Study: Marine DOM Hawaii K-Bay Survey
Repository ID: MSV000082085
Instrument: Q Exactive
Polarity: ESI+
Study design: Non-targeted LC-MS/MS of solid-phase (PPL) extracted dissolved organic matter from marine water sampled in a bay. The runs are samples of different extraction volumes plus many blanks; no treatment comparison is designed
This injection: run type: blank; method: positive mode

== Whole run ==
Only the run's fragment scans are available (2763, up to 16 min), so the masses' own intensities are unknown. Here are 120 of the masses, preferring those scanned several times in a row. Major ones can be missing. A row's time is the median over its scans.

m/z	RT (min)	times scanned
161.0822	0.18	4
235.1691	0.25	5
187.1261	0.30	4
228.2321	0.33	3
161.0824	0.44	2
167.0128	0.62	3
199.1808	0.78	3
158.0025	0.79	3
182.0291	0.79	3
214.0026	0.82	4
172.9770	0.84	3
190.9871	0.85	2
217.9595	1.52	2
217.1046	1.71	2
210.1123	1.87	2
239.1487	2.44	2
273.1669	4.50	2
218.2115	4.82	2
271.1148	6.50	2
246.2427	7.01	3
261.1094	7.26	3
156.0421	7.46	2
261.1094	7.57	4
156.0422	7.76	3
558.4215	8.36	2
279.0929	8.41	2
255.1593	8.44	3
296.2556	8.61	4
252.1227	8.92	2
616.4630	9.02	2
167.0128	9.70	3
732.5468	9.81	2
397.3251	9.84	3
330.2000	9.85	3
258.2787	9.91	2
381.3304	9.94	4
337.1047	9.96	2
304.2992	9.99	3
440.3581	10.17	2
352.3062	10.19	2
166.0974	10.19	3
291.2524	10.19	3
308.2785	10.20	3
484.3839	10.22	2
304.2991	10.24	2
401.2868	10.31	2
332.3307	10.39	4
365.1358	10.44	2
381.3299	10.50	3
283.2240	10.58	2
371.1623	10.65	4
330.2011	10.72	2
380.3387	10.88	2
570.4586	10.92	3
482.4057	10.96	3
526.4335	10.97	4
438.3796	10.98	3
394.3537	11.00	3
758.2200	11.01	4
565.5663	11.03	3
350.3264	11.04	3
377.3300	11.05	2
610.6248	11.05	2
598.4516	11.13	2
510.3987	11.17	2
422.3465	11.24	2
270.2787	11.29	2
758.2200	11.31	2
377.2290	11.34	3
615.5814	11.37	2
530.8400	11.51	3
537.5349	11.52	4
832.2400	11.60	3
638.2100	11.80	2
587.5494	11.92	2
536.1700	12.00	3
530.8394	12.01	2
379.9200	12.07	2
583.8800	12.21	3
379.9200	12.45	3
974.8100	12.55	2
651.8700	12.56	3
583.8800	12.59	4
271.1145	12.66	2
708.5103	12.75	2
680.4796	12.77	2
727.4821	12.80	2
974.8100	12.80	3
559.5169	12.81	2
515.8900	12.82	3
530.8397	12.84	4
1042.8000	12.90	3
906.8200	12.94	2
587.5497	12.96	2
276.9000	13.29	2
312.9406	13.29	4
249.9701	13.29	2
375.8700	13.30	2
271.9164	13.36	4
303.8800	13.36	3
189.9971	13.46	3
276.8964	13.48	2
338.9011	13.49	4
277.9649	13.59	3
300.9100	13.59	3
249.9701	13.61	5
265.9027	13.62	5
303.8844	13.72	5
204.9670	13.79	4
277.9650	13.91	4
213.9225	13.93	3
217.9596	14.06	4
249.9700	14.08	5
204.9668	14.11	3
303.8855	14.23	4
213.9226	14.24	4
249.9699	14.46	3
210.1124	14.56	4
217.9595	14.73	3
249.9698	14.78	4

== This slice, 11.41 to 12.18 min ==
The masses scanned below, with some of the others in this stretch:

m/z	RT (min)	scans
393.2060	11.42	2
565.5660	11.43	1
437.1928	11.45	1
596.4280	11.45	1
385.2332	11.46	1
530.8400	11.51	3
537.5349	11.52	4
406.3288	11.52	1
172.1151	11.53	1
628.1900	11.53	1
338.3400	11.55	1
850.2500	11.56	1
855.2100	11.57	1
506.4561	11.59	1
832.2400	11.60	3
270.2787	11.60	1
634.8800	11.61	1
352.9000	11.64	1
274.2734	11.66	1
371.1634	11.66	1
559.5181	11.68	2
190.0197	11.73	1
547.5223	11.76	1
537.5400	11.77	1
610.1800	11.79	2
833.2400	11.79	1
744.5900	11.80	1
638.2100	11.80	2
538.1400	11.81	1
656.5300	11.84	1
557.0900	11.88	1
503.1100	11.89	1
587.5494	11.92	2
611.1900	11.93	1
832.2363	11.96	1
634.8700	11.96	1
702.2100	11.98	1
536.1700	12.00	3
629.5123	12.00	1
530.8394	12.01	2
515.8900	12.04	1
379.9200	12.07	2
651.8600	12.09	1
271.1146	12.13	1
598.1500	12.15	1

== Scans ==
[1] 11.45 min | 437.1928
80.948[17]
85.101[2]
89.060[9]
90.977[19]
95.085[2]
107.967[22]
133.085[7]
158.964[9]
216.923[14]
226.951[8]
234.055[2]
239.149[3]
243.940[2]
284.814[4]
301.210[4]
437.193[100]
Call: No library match. No confident formula.

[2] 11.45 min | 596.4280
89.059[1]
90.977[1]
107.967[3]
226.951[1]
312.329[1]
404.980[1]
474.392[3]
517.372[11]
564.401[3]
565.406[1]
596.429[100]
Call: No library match. No confident formula. Precursor loses CH4O to 564.401.

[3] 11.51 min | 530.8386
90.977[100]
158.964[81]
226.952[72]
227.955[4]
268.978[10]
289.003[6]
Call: Probably not a sample metabolite as such: salt cluster ion, C5H9O12Cl2Na7K+. Confidence 0.85.

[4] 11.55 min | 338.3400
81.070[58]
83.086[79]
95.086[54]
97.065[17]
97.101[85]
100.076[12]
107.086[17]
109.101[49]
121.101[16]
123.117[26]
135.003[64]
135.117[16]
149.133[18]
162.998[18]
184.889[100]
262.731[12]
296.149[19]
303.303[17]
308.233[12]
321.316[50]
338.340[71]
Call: Likely formula C22H43NO ([M+H]+, ion C22H44NO+). Confidence 0.94.
Assigned peaks:
- 81.070 C6H9+
- 83.086 C6H11+
- 95.086 C7H11+
- 97.065 C6H9O+
- 97.101 C7H13+
- 100.076 C5H10NO+
- 107.086 C8H11+
- 109.101 C8H13+
- 121.101 C9H13+
- 123.117 C9H15+
- 135.117 C10H15+
- 149.133 C11H17+
- 303.303 C22H39+ loss of H2O + NH3
- 321.316 C22H41O+ loss of NH3
- 338.340 precursor

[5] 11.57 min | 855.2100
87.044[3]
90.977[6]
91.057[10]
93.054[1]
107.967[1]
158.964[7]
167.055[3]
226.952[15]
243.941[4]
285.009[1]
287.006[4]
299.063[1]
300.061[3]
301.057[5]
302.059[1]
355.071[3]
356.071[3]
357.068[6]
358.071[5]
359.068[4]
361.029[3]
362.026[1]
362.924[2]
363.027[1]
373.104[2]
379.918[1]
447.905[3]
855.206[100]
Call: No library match. No confident formula.

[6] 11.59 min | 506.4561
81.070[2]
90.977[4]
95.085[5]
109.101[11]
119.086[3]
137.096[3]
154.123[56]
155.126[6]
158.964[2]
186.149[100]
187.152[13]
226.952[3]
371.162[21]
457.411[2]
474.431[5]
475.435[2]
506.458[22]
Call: Likely formula C32H59NO3 ([M+H]+, ion C32H60NO3+). Confidence 0.89.
Structure candidates for C32H59NO3 [M+H]+, most likely first:
- 20% CCCCCCCCC=CCCCCCCCCCCCC(=O)NCC1(CC(=O)OC)CCCCC1 (in silico)
- 80% none of these
Assigned peaks:
- 95.085 C7H11+
- 109.101 C8H13+
- 154.123 C9H16NO+
- 186.149 C10H20NO2+
- 474.431 C31H56NO2+ loss of CH4O
- 506.458 precursor

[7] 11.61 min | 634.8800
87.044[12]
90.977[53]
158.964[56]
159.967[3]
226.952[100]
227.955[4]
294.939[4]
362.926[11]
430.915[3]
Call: Reads as salt cluster ion. Confidence 0.80.

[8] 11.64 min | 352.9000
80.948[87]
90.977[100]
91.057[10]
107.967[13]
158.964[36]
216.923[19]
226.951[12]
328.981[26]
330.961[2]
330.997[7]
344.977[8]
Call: Reads as inorganic or metal-containing ion. Confidence 0.80.

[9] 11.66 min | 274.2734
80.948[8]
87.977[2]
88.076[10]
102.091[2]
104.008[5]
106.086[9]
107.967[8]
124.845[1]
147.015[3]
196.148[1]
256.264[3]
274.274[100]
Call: Ion formula C16H36NO2+; adduct and structure open.

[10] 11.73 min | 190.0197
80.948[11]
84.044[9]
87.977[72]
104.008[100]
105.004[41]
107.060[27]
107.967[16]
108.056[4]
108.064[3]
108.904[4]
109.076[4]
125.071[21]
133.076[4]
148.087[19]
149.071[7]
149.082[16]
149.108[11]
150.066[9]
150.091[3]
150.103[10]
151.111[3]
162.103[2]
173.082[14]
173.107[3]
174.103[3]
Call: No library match. No confident formula.

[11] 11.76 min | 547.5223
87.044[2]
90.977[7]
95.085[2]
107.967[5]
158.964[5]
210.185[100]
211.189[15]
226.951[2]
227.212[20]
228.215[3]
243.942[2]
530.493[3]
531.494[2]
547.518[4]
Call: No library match. Ranked ion formulas (unconfirmed): C35H67N2O2+, score 0.52. Under C35H67N2O2+: fragment formulas: 227.212 C13H27N2O+, 210.185 C13H24NO+.

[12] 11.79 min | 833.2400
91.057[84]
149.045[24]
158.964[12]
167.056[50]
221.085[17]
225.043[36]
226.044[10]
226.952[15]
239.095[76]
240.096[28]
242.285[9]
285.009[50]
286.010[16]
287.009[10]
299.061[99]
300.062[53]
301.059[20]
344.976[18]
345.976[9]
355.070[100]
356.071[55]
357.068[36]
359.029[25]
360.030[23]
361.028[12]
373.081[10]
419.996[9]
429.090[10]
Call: Reads as siloxane background ion. Confidence 0.95.

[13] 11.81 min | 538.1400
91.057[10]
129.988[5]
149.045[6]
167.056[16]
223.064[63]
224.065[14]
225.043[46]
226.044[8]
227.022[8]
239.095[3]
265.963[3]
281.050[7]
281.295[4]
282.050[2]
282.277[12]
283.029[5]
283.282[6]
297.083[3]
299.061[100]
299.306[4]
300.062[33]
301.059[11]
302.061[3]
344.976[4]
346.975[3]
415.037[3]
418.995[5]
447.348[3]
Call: Reads as siloxane background ion. Confidence 0.95.

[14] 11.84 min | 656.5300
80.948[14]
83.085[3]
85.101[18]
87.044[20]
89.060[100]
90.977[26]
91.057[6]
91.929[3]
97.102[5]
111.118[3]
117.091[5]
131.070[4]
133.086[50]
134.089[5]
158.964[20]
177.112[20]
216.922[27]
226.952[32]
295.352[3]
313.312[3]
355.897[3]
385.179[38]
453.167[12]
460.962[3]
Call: Likely formula C34H70O10 ([M+NH4]+, ion C34H74NO10+). This scan alone may not settle the call. Confidence 0.92.
Structure candidates for C34H70O10 [M+NH4]+, most likely first:
- 46% CCCCCCCCCCCCCCCCOCCOCCOCCOCCOCCOCCOCCOCCOCCO
- 3% CCCCCCCCCCCCCCCCC(O)COCCOCCOCCOCCOCCOCCOCCOCCO
- 51% none of these
Assigned peaks:
- 85.101 C6H13+
- 87.044 C4H7O2+
- 97.102 C7H13+
- 117.091 C6H13O2+

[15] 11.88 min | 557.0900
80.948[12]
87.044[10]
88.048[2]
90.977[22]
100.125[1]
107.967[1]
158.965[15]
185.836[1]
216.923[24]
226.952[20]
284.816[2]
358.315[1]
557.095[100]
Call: Reads as inorganic or metal-containing ion. Confidence 0.80.

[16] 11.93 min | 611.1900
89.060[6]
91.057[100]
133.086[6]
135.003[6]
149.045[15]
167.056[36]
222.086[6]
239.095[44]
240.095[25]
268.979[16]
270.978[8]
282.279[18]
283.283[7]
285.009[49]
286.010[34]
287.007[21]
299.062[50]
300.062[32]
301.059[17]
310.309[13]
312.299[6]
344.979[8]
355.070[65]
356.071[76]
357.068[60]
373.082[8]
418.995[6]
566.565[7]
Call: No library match. No confident formula.

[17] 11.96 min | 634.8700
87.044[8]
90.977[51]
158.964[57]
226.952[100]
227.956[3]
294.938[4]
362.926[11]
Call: Reads as inorganic or metal-containing ion. Confidence 0.80.

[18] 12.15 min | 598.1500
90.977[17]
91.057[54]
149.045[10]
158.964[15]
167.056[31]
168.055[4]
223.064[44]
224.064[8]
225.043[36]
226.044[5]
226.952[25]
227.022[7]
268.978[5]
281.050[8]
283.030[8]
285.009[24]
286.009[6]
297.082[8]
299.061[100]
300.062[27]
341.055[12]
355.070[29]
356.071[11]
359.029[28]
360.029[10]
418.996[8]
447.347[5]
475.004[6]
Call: Reads as siloxane background ion. Confidence 0.95.

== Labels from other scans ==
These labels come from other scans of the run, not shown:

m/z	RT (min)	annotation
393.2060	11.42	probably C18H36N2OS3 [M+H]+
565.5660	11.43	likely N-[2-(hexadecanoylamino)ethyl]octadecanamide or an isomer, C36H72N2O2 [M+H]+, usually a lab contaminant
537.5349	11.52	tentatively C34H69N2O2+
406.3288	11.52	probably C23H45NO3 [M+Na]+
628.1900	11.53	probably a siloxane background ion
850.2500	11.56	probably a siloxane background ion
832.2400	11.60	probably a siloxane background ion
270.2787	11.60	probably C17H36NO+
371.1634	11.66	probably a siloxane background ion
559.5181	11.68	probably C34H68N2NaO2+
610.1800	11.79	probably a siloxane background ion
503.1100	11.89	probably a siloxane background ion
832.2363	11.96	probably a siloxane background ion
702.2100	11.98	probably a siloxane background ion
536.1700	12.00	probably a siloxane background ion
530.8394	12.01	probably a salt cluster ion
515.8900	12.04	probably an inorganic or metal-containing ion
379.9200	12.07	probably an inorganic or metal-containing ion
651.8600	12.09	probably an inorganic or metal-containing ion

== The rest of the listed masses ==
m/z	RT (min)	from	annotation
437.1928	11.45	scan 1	no label
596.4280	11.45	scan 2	no label
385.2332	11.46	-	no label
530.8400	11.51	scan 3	probably a salt cluster ion
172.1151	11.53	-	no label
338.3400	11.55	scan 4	probably C22H43NO [M+H]+
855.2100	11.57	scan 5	no label
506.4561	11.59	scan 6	probably C32H59NO3 [M+H]+
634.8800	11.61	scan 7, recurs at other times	probably a salt cluster ion (perhaps background, or a peak's tail)
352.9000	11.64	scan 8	probably an inorganic or metal-containing ion
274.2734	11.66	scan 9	probably C16H36NO2+
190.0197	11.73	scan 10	no label
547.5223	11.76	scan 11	no label
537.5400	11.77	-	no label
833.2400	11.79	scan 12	probably a siloxane background ion
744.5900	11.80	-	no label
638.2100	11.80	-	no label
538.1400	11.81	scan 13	probably a siloxane background ion
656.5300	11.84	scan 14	probably C34H70O10 [M+NH4]+
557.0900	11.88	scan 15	probably an inorganic or metal-containing ion
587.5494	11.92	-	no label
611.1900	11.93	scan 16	no label
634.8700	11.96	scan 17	probably an inorganic or metal-containing ion
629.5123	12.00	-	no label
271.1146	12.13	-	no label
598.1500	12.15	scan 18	probably a siloxane background ion